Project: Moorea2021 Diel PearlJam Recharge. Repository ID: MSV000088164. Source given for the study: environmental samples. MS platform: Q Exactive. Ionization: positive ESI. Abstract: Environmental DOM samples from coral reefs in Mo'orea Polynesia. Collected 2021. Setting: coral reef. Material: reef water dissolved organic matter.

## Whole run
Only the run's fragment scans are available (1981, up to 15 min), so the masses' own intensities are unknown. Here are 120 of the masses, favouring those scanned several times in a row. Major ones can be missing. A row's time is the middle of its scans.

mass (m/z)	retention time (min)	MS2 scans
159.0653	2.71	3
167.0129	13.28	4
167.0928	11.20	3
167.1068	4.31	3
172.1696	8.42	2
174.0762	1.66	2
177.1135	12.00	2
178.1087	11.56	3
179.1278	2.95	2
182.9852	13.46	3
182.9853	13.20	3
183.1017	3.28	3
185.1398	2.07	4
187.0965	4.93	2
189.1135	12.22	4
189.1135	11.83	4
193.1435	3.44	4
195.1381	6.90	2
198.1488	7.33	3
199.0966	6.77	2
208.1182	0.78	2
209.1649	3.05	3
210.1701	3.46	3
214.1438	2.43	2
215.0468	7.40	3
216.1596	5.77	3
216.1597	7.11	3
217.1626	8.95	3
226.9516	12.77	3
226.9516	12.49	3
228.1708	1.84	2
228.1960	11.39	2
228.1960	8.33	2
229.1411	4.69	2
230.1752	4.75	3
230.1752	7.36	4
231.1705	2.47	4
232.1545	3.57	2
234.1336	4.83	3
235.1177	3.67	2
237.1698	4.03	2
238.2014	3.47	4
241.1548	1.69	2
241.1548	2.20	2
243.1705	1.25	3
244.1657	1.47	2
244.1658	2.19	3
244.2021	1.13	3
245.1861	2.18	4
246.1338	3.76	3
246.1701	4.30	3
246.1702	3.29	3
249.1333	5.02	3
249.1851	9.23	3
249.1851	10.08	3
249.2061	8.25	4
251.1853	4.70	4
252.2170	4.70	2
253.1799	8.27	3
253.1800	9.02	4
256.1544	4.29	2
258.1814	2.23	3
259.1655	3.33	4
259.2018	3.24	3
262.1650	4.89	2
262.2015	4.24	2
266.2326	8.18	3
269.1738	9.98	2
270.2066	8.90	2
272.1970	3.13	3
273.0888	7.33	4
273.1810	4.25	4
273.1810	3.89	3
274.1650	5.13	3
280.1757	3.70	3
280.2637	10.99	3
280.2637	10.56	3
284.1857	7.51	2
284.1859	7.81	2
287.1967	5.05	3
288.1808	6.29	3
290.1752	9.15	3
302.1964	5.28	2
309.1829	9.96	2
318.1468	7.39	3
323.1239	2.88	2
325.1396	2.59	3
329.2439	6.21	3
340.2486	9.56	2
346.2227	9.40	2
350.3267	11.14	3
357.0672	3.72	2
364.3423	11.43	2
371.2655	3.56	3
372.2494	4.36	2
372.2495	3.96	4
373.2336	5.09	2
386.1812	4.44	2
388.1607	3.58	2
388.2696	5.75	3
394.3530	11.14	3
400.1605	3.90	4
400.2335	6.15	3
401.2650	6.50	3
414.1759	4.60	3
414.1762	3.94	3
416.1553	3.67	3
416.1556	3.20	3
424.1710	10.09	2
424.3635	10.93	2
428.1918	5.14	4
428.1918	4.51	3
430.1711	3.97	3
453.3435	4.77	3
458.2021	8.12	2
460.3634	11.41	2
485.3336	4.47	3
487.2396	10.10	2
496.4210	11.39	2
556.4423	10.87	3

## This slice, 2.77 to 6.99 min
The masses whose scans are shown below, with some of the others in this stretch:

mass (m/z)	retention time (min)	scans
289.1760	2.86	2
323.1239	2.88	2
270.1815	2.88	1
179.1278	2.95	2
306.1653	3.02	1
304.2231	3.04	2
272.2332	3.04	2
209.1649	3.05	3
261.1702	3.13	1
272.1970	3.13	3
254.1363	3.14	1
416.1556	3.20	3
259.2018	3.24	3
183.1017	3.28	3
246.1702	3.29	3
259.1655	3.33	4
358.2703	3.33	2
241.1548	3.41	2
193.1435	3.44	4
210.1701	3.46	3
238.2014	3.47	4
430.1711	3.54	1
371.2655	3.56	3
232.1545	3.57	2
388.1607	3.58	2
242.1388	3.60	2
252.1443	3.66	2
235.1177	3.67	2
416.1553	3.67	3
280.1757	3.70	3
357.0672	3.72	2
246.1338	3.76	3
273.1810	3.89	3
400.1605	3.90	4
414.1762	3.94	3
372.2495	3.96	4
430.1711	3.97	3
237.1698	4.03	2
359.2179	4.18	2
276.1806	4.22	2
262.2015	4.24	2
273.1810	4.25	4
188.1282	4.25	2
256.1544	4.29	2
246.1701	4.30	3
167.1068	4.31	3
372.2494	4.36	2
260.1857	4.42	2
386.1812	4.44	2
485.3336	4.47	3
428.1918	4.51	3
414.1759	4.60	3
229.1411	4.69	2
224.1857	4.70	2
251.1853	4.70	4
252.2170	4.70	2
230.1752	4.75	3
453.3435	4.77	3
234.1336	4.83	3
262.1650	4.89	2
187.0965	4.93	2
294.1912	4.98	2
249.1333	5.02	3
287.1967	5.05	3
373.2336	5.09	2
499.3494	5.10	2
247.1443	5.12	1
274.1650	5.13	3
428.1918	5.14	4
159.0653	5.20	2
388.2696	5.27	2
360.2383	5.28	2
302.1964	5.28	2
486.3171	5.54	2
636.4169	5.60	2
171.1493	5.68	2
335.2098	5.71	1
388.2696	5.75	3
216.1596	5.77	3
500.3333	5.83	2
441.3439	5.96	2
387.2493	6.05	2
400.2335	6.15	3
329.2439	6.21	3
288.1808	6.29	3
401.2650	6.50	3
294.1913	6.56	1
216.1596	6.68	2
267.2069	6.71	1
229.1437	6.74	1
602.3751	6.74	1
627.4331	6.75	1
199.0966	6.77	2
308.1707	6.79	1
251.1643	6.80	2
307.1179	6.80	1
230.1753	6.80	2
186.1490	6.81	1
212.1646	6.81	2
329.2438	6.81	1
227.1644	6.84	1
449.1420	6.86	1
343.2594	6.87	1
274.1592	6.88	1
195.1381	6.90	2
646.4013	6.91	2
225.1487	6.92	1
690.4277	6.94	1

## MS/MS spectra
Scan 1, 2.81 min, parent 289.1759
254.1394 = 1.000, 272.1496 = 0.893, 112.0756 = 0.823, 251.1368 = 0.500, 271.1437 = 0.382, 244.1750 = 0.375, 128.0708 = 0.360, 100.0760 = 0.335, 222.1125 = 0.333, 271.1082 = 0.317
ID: Ion C13H25N2O5+, likely [M+NH4]+ of C13H21NO5; structure open. Estimated probability 0.84.
Assigned peaks:
- 100.0760 C5H10NO+
- 112.0756 C6H10NO+
- 128.0708 C6H10NO2+
- 222.1125 C12H16NO3+
- 254.1394 C13H20NO4+ loss of H2O + NH3
- 272.1496 C13H22NO5+ loss of NH3

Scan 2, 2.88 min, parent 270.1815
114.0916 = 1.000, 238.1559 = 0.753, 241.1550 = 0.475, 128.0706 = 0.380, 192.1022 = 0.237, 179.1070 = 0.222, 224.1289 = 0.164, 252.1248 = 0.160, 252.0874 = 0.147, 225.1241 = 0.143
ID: Precursor loses CH4O to 238.1559, C2H7N to 225.1241. Ranked ion formulas (unconfirmed): C13H24N3O3+, score 0.54. The first would be C13H23N3O3 as [M+H]+. Under C13H24N3O3+: fragments: 241.1550 C12H21N2O3+, 238.1559 C12H20N3O2+, 225.1241 C11H17N2O3+, 224.1289 C12H18NO3+, 192.1022 C11H14NO2+, 179.1070 C11H15O2+, 128.0706 C6H10NO2+, 114.0916 C6H12NO+.

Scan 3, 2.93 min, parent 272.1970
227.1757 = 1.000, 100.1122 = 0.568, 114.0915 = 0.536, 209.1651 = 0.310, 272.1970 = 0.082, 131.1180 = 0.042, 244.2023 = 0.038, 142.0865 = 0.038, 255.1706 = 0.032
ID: Ion C13H26N3O3+, likely [M+H]+ of C13H25N3O3; structure open. This scan alone may not settle the call. Estimated probability 0.75.
Assigned peaks:
- 100.1122 C6H14N+
- 114.0915 C6H12NO+
- 131.1180 C6H15N2O+
- 209.1651 C12H21N2O+ loss of CH5NO2
- 227.1757 C12H23N2O2+ loss of CH3NO
- 272.1970 C13H26N3O3+ (precursor)

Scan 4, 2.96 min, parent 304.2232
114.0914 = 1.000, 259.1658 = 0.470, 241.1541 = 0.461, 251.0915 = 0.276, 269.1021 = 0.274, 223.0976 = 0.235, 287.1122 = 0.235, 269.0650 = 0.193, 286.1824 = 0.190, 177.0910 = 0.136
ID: Ion C14H30N3O4+, likely [M+NH4]+ of C14H26N2O4; structure open. Estimated probability 0.86.
Assigned peaks:
- 114.0914 C6H12NO+
- 241.1541 C12H21N2O3+
- 259.1658 C12H23N2O4+ loss of C2H7N

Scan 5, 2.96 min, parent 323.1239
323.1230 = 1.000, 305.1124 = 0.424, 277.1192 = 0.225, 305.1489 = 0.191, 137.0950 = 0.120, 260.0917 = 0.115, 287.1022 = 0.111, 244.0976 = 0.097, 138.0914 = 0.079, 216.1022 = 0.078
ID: The ion is C15H19N2O6+. Estimated probability 0.97.
Assigned peaks:
- 138.0914 C8H12NO+
- 216.1022 C13H14NO2+
- 244.0976 C14H14NO3+ loss of CH5NO3
- 260.0917 C14H14NO4+ loss of CH5NO2
- 277.1192 C14H17N2O4+ loss of CH2O2
- 287.1022 C15H15N2O4+ loss of 2 H2O
- 323.1230 C15H19N2O6+ (precursor)

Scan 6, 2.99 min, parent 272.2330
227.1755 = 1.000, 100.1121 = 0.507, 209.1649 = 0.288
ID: Tentative composition C14H30N3O2+. This scan alone may not settle the call. Estimated probability 0.70.
Assigned peaks:
- 100.1121 C6H14N+
- 209.1649 C12H21N2O+
- 227.1755 C12H23N2O2+ loss of C2H7N

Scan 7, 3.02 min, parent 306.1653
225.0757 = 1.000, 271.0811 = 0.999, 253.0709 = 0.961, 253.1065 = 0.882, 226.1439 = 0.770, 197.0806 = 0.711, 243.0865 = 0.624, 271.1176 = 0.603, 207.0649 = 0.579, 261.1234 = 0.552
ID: Not annotated.

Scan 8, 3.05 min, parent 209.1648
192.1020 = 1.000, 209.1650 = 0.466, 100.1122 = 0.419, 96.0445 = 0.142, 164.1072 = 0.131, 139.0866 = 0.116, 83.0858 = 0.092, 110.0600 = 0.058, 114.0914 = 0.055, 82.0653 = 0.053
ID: Tentative composition C12H21N2O+.

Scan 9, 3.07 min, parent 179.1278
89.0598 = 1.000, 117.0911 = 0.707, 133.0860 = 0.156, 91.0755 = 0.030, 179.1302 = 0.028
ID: Tentatively 2-[2-(2-Ethoxyethoxy)ethoxy]ethanol, CCOCCOCCOCCO (C8H18O4, [M+H]+). Estimated probability 0.60.
Candidates for C8H18O4 [M+H]+, with the chance of each:
- 60% 2-[2-(2-Ethoxyethoxy)ethoxy]ethanol, CCOCCOCCOCCO
- 10% 2-(2-(2-ethoxyethoxy)ethoxy)ethanol, COCCOCCOCCOC
- 30% none of these
Assigned peaks:
- 89.0598 C4H9O2+ loss of C4H10O2
- 117.0911 C6H13O2+ loss of C2H6O2
- 133.0860 C6H13O3+ loss of C2H6O

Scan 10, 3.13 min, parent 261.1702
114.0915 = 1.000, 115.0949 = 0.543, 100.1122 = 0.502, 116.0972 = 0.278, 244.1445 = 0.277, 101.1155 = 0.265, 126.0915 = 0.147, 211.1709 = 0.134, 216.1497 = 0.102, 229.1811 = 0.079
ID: Precursor loses NH3 to 244.1445, CH3NO to 216.1497. Low-mass fragments fit 126.0915 C7H12NO+, 114.0915 C6H12NO+, 100.1122 C6H14N+.

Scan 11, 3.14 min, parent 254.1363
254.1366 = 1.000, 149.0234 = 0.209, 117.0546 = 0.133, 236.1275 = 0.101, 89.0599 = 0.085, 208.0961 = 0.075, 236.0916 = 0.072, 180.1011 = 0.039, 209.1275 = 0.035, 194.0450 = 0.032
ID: The ion is C11H21NNaO4+. Another ion of the same compound would help confirm this.

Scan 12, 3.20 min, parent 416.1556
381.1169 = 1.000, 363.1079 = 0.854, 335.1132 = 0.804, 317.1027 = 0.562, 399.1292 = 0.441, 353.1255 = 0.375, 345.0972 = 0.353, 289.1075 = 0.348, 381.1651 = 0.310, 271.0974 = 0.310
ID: The ion is C18H26NO10+. Estimated probability 1.00.
Assigned peaks:
- 271.0974 C16H15O4+
- 289.1075 C16H17O5+
- 317.1027 C17H17O6+
- 335.1132 C17H19O7+
- 345.0972 C18H17O7+
- 363.1079 C18H19O8+ loss of 2 H2O + NH3
- 399.1292 C18H23O10+ loss of NH3

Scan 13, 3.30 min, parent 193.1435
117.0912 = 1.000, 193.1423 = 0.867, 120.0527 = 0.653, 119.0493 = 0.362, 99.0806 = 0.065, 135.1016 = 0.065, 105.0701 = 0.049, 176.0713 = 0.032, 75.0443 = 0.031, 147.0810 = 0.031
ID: Ion C9H21O4+, likely [M+H]+ of C9H20O4; structure open.

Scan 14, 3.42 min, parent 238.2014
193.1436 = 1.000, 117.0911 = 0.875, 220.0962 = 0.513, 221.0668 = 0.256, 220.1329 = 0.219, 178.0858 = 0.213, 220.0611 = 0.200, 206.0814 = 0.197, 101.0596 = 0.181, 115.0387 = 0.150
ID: Ion C11H28NO4+, likely [M+NH4]+ of C11H24O4; structure open. This scan alone may not settle the call. Estimated probability 0.81.
Assigned peaks:
- 101.0596 C5H9O2+
- 117.0911 C6H13O2+
- 193.1436 C9H21O4+ loss of C2H7N

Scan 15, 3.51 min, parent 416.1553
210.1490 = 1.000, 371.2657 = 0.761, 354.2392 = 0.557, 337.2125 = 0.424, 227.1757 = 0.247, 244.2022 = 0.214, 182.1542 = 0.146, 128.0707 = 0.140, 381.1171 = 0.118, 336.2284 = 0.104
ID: Tentative composition C18H26NO10+. Some main peaks are unassigned, so the spectrum may be mixed.

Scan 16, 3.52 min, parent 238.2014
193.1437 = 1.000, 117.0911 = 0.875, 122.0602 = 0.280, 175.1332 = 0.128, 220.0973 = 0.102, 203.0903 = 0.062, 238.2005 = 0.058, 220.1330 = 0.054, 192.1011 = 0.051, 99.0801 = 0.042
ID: Ion C11H28NO4+, likely [M+NH4]+ of C11H24O4; structure open. Estimated probability 0.87.
Assigned peaks:
- 99.0801 C6H11O+
- 117.0911 C6H13O2+
- 175.1332 C9H19O3+
- 193.1437 C9H21O4+ loss of C2H7N
- 238.2005 C11H28NO4+ (precursor)

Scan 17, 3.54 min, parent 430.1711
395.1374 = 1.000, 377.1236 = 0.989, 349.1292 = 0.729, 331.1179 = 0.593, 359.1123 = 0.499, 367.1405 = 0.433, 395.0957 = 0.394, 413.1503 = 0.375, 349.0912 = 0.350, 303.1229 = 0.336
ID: Ion C19H28NO10+, likely [M+NH4]+ of C19H24O10; structure open. Estimated probability 0.98.
Assigned peaks:
- 303.1229 C17H19O5+
- 331.1179 C18H19O6+
- 349.0912 C17H17O8+
- 349.1292 C18H21O7+
- 359.1123 C19H19O7+
- 377.1236 C19H21O8+ loss of 2 H2O + NH3

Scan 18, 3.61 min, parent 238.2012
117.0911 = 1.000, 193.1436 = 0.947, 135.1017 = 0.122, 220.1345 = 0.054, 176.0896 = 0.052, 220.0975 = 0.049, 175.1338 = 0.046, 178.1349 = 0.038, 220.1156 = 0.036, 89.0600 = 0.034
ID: Tentative composition C11H28NO4+. Estimated probability 0.67. Class: Organooxygen compounds.
Candidates for C11H24O4 [M+NH4]+, with the chance of each:
- 12% 1-[1-(1-ethoxypropan-2-yloxy)propan-2-yloxy]propan-2-ol, CCOCC(C)OCC(C)OCC(C)O
- 5% 3-[3-(3-ethoxypropoxy)propoxy]propan-1-ol, CCOCCCOCCCOCCCO
- 83% none of these
Assigned peaks:
- 117.0911 C6H13O2+
- 135.1017 C6H15O3+
- 175.1338 C9H19O3+
- 193.1436 C9H21O4+ loss of C2H7N

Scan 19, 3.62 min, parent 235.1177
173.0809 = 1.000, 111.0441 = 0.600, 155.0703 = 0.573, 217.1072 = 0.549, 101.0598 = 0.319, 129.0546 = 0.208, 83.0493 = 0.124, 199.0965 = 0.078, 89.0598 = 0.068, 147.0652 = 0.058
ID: Tentatively 6-[2-(2-hydroxyethoxy)ethoxy]-6-oxohexanoic acid, O=C(O)CCCCC(=O)OCCOCCO (C10H18O6, [M+H]+). Estimated probability 0.53. Class: Hydroxy acids and derivatives.
Candidates for C10H18O6 [M+H]+, with the chance of each:
- 53% 6-[2-(2-hydroxyethoxy)ethoxy]-6-oxohexanoic acid, O=C(O)CCCCC(=O)OCCOCCO
- 18% bis(2-hydroxyethyl) hexanedioate, O=C(CCCCC(=O)OCCO)OCCO
- 29% none of these
Assigned peaks:
- 83.0493 C5H7O+
- 89.0598 C4H9O2+
- 101.0598 C5H9O2+
- 111.0441 C6H7O2+
- 129.0546 C6H9O3+
- 147.0652 C6H11O4+ loss of C4H8O2
- 155.0703 C8H11O3+
- 173.0809 C8H13O4+ loss of C2H6O2
- 199.0965 C10H15O4+ loss of 2 H2O
- 217.1072 C10H17O5+ loss of H2O

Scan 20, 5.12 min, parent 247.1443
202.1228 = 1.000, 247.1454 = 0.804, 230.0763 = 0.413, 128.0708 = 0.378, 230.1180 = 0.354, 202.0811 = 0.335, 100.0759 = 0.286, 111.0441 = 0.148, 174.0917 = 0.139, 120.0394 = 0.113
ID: The ion is C14H19N2O2+. This scan alone may not settle the call. Estimated probability 0.97.
Assigned peaks:
- 100.0759 C5H10NO+
- 111.0441 C6H7O2+
- 128.0708 C6H10NO2+
- 174.0917 C11H12NO+ loss of C3H7NO
- 202.1228 C13H16NO+ loss of CH3NO
- 230.1180 C14H16NO2+ loss of NH3
- 247.1454 C14H19N2O2+ (precursor)

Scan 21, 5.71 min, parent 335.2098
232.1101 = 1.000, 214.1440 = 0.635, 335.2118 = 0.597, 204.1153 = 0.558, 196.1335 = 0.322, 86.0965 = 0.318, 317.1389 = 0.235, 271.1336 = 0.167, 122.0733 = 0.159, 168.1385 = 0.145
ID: Reads as calcium adduct ion (CaC13H33N3O4+). Estimated probability 0.56.

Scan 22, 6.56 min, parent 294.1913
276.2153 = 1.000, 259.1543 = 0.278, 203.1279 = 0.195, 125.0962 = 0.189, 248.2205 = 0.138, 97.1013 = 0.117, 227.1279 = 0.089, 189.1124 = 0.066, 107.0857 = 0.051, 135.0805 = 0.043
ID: Ion C13H28NO6+, likely [M+NH4]+ of C13H24O6; structure open.

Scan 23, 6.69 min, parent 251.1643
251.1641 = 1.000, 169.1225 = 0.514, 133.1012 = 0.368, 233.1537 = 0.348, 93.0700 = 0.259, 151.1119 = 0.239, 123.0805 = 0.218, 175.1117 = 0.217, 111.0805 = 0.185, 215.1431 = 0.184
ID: The ion is C15H23O3+. Estimated probability 1.00.
Assigned peaks:
- 93.0700 C7H9+
- 111.0805 C7H11O+
- 123.0805 C8H11O+
- 133.1012 C10H13+
- 151.1119 C10H15O+
- 169.1225 C10H17O2+ loss of C5H6O
- 175.1117 C12H15O+ loss of C3H8O2
- 215.1431 C15H19O+ loss of 2 H2O
- 233.1537 C15H21O2+ loss of H2O
- 251.1641 C15H23O3+ (precursor)

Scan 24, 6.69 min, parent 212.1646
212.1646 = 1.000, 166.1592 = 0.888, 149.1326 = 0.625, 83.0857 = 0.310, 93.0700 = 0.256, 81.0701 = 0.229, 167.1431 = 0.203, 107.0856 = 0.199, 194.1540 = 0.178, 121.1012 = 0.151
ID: The ion is C12H22NO2+. Estimated probability 1.00.
Assigned peaks:
- 81.0701 C6H9+
- 83.0857 C6H11+
- 93.0700 C7H9+
- 107.0856 C8H11+
- 121.1012 C9H13+ loss of C3H9NO2
- 149.1326 C11H17+ loss of CH5NO2
- 166.1592 C11H20N+ loss of CH2O2
- 167.1431 C11H19O+ loss of CH3NO
- 194.1540 C12H20NO+ loss of H2O
- 212.1646 C12H22NO2+ (precursor)

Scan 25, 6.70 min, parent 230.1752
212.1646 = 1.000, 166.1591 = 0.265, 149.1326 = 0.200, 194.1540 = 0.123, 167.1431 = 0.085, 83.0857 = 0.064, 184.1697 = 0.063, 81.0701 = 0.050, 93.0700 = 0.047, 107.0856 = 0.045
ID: Ion C12H24NO3+, likely [M+H]+ of C12H23NO3; structure open. Estimated probability 0.98. Class: Fatty Acyls.
Candidates for C12H23NO3 [M+H]+, with the chance of each:
- 21% 12-amino-12-oxododecanoic acid, NC(=O)CCCCCCCCCCC(=O)O (in silico)
- 79% none of these
Assigned peaks:
- 81.0701 C6H9+
- 83.0857 C6H11+
- 93.0700 C7H9+
- 107.0856 C8H11+
- 149.1326 C11H17+
- 166.1591 C11H20N+ loss of CH2O2 + H2O
- 167.1431 C11H19O+ loss of CH5NO2
- 184.1697 C11H22NO+ loss of CH2O2
- 194.1540 C12H20NO+ loss of 2 H2O
- 212.1646 C12H22NO2+ loss of H2O

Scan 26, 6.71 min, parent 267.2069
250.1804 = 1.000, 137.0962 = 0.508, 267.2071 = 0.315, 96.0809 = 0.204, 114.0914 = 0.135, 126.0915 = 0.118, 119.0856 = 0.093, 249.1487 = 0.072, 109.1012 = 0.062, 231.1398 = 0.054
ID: The ion is C15H27N2O2+. Estimated probability 0.97.
Assigned peaks:
- 96.0809 C6H10N+
- 109.1012 C8H13+
- 114.0914 C6H12NO+
- 119.0856 C9H11+
- 126.0915 C7H12NO+
- 137.0962 C9H13O+
- 250.1804 C15H24NO2+ loss of NH3
- 267.2071 C15H27N2O2+ (precursor)

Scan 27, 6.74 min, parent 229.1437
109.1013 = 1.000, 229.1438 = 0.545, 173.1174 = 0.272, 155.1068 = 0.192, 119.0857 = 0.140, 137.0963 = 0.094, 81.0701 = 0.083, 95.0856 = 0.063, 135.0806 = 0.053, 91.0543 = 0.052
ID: Ion C12H21O4+, likely [M+H]+ of C12H20O4; structure open. Estimated probability 0.92.
Assigned peaks:
- 81.0701 C6H9+
- 91.0543 C7H7+
- 95.0856 C7H11+
- 109.1013 C8H13+
- 119.0857 C9H11+
- 135.0806 C9H11O+
- 137.0963 C9H13O+ loss of C3H8O3
- 155.1068 C9H15O2+ loss of C3H6O2
- 173.1174 C9H17O3+ loss of C3H4O
- 229.1438 C12H21O4+ (precursor)

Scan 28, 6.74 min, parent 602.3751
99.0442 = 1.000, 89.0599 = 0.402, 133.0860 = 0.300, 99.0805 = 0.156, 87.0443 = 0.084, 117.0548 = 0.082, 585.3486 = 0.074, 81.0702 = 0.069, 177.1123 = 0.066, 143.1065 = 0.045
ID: Ion C27H56NO13+, likely [M+NH4]+ of C27H52O13; structure open. Estimated probability 1.00.
Assigned peaks:
- 81.0702 C6H9+
- 87.0443 C4H7O2+
- 89.0599 C4H9O2+
- 99.0442 C5H7O2+
- 99.0805 C6H11O+
- 117.0548 C5H9O3+
- 133.0860 C6H13O3+
- 143.1065 C8H15O2+
- 177.1123 C8H17O4+
- 585.3486 C27H53O13+ loss of NH3

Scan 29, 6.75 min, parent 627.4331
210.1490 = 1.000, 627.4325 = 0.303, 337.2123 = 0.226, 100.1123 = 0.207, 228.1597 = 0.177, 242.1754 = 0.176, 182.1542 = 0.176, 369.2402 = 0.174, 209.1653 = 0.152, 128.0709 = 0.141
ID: Ion C32H59N4O8+, likely [M+H]+ of C32H58N4O8; structure open. Estimated probability 0.98. Class: Fatty Acyls.
Assigned peaks:
- 100.1123 C6H14N+
- 128.0709 C6H10NO2+
- 182.1542 C11H20NO+
- 209.1653 C12H21N2O+
- 210.1490 C12H20NO2+
- 228.1597 C12H22NO3+
- 242.1754 C13H24NO3+
- 337.2123 C18H29N2O4+
- 627.4325 C32H59N4O8+ (precursor)

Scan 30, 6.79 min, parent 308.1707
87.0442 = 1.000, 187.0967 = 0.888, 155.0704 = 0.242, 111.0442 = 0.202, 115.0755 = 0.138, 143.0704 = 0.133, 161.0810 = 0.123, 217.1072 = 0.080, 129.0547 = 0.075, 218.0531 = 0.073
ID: Ion C13H26NO7+, likely [M+NH4]+ of C13H22O7; structure open. Estimated probability 0.99.
Candidates for C13H22O7 [M+NH4]+, with the chance of each:
- 11% COC(=O)CCCCC(=O)OCCOCCOC(C)=O (in silico)
- 89% none of these
Assigned peaks:
- 87.0442 C4H7O2+
- 111.0442 C6H7O2+
- 115.0755 C6H11O2+
- 129.0547 C6H9O3+
- 143.0704 C7H11O3+
- 155.0704 C8H11O3+
- 161.0810 C7H13O4+
- 187.0967 C9H15O4+
- 217.1072 C10H17O5+ loss of C3H9NO2

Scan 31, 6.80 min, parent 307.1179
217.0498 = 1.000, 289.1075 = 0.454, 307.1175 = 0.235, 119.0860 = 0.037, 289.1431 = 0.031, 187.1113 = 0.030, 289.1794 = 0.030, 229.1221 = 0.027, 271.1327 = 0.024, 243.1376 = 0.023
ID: Ion C16H19O6+, likely [M+H]+ of C16H18O6; structure open. Estimated probability 0.90.
Assigned peaks:
- 217.0498 C12H9O4+ loss of C4H10O2
- 289.1075 C16H17O5+ loss of H2O
- 307.1175 C16H19O6+ (precursor)

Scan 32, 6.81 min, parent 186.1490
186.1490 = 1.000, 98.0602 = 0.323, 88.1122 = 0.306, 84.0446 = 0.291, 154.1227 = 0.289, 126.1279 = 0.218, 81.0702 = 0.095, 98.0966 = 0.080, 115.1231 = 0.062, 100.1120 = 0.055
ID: The ion is C10H20NO2+. Estimated probability 1.00.
Assigned peaks:
- 81.0702 C6H9+
- 84.0446 C4H6NO+
- 88.1122 C5H14N+ loss of C5H6O2
- 98.0602 C5H8NO+ loss of C5H12O
- 98.0966 C6H12N+ loss of C4H8O2
- 100.1120 C6H14N+ loss of C4H6O2
- 126.1279 C8H16N+ loss of C2H4O2
- 154.1227 C9H16NO+ loss of CH4O
- 186.1490 C10H20NO2+ (precursor)

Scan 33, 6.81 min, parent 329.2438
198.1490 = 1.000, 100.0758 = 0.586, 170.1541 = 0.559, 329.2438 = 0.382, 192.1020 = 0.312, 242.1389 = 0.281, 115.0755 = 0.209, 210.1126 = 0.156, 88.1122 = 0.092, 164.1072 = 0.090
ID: Ion C17H33N2O4+, likely [M+H]+ of C17H32N2O4; structure open. Estimated probability 0.98.
Assigned peaks:
- 88.1122 C5H14N+
- 100.0758 C5H10NO+
- 115.0755 C6H11O2+
- 164.1072 C10H14NO+
- 170.1541 C10H20NO+
- 198.1490 C11H20NO2+
- 242.1389 C12H20NO4+ loss of C5H13N
- 329.2438 C17H33N2O4+ (precursor)

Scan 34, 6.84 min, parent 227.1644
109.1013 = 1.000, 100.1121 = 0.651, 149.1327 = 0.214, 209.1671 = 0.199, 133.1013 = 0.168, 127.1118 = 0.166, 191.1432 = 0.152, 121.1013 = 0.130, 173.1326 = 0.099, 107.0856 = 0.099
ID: Ion C13H23O3+, likely [M+H]+ of C13H22O3; structure open. Estimated probability 0.90.
Assigned peaks:
- 107.0856 C8H11+
- 109.1013 C8H13+
- 121.1013 C9H13+
- 127.1118 C8H15O+
- 133.1013 C10H13+
- 149.1327 C11H17+ loss of C2H6O3
- 173.1326 C13H17+ loss of 3 H2O
- 191.1432 C13H19O+ loss of 2 H2O

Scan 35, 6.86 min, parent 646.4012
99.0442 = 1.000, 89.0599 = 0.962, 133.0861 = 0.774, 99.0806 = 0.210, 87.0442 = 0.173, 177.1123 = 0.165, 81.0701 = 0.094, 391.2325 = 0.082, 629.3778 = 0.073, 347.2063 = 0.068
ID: Ion C29H60NO14+, likely [M+NH4]+ of C29H56O14; structure open. Estimated probability 0.98.
Candidates for C29H56O14 [M+NH4]+, with the chance of each:
- 21% C#CCOCCOCCOCCOCCOCCOCCOCCOCCOCCOCCOCCOCCOCCO
- 79% none of these
Assigned peaks:
- 81.0701 C6H9+
- 87.0442 C4H7O2+
- 89.0599 C4H9O2+
- 99.0442 C5H7O2+
- 99.0806 C6H11O+
- 133.0861 C6H13O3+
- 177.1123 C8H17O4+
- 347.2063 C17H31O7+

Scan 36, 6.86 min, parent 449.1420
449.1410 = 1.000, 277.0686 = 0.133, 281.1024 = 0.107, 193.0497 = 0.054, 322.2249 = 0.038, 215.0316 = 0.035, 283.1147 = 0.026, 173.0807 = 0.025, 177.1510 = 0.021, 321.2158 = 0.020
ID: Ion C20H26NaO10+, likely [M+Na]+ of C20H26O10; structure open. Estimated probability 0.95.
Assigned peaks:
- 173.0807 C8H13O4+
- 193.0497 C10H9O4+
- 215.0316 C10H8NaO4+
- 277.0686 C12H14NaO6+
- 281.1024 C14H17O6+
- 283.1147 C12H20NaO6+
- 449.1410 C20H26NaO10+ (precursor)

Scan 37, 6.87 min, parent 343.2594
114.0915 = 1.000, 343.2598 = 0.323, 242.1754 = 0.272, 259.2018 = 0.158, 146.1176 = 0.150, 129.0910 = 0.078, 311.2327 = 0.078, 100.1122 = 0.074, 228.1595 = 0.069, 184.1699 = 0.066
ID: Ion C18H35N2O4+, likely [M+H]+ of C18H34N2O4; structure open. Estimated probability 0.98.
Assigned peaks:
- 100.1122 C6H14N+
- 114.0915 C6H12NO+
- 129.0910 C7H13O2+
- 146.1176 C7H16NO2+
- 184.1699 C11H22NO+
- 228.1595 C12H22NO3+
- 242.1754 C13H24NO3+
- 259.2018 C13H27N2O3+ loss of C5H8O
- 311.2327 C17H31N2O3+ loss of CH4O
- 343.2598 C18H35N2O4+ (precursor)

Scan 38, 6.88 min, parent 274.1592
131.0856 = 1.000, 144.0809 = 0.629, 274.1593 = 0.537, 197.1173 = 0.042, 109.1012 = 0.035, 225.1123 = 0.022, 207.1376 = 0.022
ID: Ion C20H20N+, likely [M+H]+ of C20H19N; structure open. Estimated probability 0.95.
Assigned peaks:
- 131.0856 C10H11+
- 144.0809 C10H10N+
- 274.1593 C20H20N+ (precursor)

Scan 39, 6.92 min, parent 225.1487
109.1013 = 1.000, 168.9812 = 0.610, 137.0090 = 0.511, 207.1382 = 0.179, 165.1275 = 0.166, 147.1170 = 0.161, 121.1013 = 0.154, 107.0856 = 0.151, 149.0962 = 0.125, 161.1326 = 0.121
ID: Ion C13H21O3+, likely [M+H]+ of C13H20O3; structure open. Estimated probability 0.90.
Assigned peaks:
- 107.0856 C8H11+
- 109.1013 C8H13+
- 121.1013 C9H13+
- 147.1170 C11H15+ loss of C2H6O3
- 149.0962 C10H13O+ loss of C3H8O2
- 161.1326 C12H17+ loss of CH2O2 + H2O
- 165.1275 C11H17O+ loss of C2H4O2
- 207.1382 C13H19O2+ loss of H2O

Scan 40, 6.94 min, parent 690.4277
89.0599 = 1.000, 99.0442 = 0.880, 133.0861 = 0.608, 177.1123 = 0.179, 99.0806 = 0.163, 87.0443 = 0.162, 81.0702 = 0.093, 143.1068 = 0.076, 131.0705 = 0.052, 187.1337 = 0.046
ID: Ion C31H64NO15+, likely [M+NH4]+ of C31H60O15; structure open. Estimated probability 0.99.
Candidates for C31H60O15 [M+NH4]+, with the chance of each:
- 19% C#CCOCCOCCOCCOCCOCCOCCOCCOCCOCCOCCOCCOCCOCCOCCO
- 6% C=CC(=O)OCCOCCOCCOCCOCCOCCOCCOCCOCCOCCOCCOCCOCCOCC
- 75% none of these
Assigned peaks:
- 81.0702 C6H9+
- 87.0443 C4H7O2+
- 89.0599 C4H9O2+
- 99.0442 C5H7O2+
- 99.0806 C6H11O+
- 131.0705 C6H11O3+
- 133.0861 C6H13O3+
- 143.1068 C8H15O2+
- 177.1123 C8H17O4+
- 187.1337 C10H19O3+

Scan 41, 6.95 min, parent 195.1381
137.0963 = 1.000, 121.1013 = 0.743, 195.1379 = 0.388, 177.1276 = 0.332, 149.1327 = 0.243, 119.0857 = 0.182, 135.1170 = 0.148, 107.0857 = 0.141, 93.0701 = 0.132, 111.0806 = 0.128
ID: The ion is C12H19O2+. Estimated probability 1.00.
Assigned peaks:
- 93.0701 C7H9+
- 107.0857 C8H11+ loss of C4H8O2
- 111.0806 C7H11O+ loss of C5H8O
- 119.0857 C9H11+ loss of C3H8O2
- 121.1013 C9H13+ loss of C3H6O2
- 135.1170 C10H15+ loss of C2H4O2
- 137.0963 C9H13O+ loss of C3H6O
- 149.1327 C11H17+ loss of CH2O2
- 177.1276 C12H17O+ loss of H2O
- 195.1379 C12H19O2+ (precursor)

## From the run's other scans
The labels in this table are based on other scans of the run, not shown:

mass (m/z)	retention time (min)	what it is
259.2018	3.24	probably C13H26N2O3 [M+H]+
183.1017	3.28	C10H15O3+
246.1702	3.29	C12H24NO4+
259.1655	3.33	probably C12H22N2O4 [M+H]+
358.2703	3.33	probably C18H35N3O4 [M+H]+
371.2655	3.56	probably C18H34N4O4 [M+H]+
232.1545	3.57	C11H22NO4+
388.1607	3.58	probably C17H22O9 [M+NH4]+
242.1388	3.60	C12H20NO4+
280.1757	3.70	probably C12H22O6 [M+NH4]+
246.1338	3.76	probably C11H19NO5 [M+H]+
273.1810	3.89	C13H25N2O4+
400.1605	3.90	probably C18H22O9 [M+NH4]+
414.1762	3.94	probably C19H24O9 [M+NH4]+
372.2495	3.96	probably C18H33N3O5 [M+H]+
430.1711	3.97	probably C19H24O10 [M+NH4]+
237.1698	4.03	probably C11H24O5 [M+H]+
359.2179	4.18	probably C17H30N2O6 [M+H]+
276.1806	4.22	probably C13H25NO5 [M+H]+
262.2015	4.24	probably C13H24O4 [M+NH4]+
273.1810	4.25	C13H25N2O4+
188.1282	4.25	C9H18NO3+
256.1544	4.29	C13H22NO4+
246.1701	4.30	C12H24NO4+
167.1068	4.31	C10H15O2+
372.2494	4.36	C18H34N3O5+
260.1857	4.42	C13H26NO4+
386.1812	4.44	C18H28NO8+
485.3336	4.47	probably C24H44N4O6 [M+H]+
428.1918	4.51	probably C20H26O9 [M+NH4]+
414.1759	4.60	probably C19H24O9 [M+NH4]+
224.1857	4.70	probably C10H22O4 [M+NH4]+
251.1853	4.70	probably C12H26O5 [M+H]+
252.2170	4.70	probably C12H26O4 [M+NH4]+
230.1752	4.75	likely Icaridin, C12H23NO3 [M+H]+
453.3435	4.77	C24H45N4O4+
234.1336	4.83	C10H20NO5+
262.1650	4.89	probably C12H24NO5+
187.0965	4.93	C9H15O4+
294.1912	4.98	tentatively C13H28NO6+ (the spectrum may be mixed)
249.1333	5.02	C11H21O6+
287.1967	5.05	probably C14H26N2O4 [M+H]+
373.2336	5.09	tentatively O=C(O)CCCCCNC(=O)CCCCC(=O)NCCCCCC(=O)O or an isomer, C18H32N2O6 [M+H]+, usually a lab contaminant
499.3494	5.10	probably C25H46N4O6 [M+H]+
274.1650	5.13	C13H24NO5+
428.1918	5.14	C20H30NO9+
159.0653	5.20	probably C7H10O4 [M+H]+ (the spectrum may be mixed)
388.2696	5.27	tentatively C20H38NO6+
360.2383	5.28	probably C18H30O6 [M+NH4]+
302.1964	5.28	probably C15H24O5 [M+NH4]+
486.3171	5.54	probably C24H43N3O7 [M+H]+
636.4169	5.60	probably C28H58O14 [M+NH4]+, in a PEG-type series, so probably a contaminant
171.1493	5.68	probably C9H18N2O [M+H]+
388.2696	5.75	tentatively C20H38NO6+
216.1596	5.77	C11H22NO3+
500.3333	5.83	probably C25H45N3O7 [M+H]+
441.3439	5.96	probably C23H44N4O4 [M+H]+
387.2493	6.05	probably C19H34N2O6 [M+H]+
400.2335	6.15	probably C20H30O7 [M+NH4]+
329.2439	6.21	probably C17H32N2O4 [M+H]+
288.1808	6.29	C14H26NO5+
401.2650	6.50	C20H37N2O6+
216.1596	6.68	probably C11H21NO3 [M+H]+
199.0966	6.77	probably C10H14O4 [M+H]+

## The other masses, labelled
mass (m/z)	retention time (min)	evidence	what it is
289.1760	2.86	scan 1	probably C13H21NO5 [M+NH4]+
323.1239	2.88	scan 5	C15H19N2O6+
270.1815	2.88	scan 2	unlabelled
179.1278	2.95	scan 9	tentatively 2-[2-(2-Ethoxyethoxy)ethoxy]ethanol, C8H18O4 [M+H]+, usually a lab contaminant
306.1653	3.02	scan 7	unlabelled
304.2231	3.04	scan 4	probably C14H26N2O4 [M+NH4]+
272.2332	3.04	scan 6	tentatively C14H30N3O2+
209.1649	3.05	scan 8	tentatively C12H21N2O+
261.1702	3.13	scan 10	unlabelled
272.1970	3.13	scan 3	probably C13H25N3O3 [M+H]+
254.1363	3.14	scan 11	probably C11H21NNaO4+
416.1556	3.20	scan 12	C18H26NO10+
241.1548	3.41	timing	probably [M+H-H2O]+ of the molecule that gives 259.1655 (C12H22N2O4)
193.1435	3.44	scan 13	probably C9H20O4 [M+H]+
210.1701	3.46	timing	probably [M+NH4]+ of the molecule that gives 193.1435 (C9H20O4)
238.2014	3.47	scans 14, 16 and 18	probably C11H24O4 [M+NH4]+
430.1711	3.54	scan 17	probably C19H24O10 [M+NH4]+
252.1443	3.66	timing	probably [M+NH4]+ of the molecule that gives 235.1177 (C10H18O6), usually a lab contaminant
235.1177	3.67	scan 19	tentatively 6-[2-(2-hydroxyethoxy)ethoxy]-6-oxohexanoic acid, C10H18O6 [M+H]+, usually a lab contaminant
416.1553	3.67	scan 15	tentatively C18H26NO10+ (the spectrum may be mixed)
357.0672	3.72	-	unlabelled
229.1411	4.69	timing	probably [M+Na]+ of the molecule that gives 224.1857 (C10H22O4)
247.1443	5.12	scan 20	probably C14H19N2O2+
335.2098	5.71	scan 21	probably a calcium adduct ion
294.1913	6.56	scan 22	probably C13H24O6 [M+NH4]+
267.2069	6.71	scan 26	C15H27N2O2+
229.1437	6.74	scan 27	probably C12H20O4 [M+H]+
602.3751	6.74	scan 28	probably C27H52O13 [M+NH4]+, in a PEG-type series, so probably a contaminant
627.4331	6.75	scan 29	probably C32H58N4O8 [M+H]+
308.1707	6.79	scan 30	probably C13H22O7 [M+NH4]+
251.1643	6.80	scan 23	C15H23O3+
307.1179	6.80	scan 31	probably C16H18O6 [M+H]+
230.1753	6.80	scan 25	probably C12H23NO3 [M+H]+
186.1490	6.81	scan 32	C10H20NO2+
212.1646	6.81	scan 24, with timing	probably [M+H-H2O]+ of the molecule that gives 230.1753 (C12H23NO3)
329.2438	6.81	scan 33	probably C17H32N2O4 [M+H]+
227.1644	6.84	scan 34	probably C13H22O3 [M+H]+
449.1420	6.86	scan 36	probably C20H26O10 [M+Na]+
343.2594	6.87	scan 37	probably C18H34N2O4 [M+H]+
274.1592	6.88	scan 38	probably C20H19N [M+H]+
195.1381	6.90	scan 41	C12H19O2+
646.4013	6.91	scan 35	probably C29H56O14 [M+NH4]+, in a PEG-type series, so probably a contaminant
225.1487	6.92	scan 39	probably C13H20O3 [M+H]+
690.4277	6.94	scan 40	probably C31H60O15 [M+NH4]+, in a PEG-type series, so probably a contaminant

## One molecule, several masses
- At 3.33 min, 2 masses probably come from one molecule, C12H22N2O4: 259.1655 [M+H]+ and 241.1548 [M+H-H2O]+.
- At 3.44 min, 2 masses probably come from one molecule, C9H20O4: 193.1435 [M+H]+ and 210.1701 [M+NH4]+.
- At 3.67 min, 2 masses probably come from one molecule, tentatively 6-[2-(2-hydroxyethoxy)ethoxy]-6-oxohexanoic acid (C10H18O6), usually a lab contaminant: 235.1177 [M+H]+ and 252.1443 [M+NH4]+.
- At 4.70 min, 2 masses probably come from one molecule, C10H22O4: 224.1857 [M+NH4]+ and 229.1411 [M+Na]+.
- At 6.80 min, 2 masses probably come from one molecule, C12H23NO3: 230.1753 [M+H]+ and 212.1646 [M+H-H2O]+.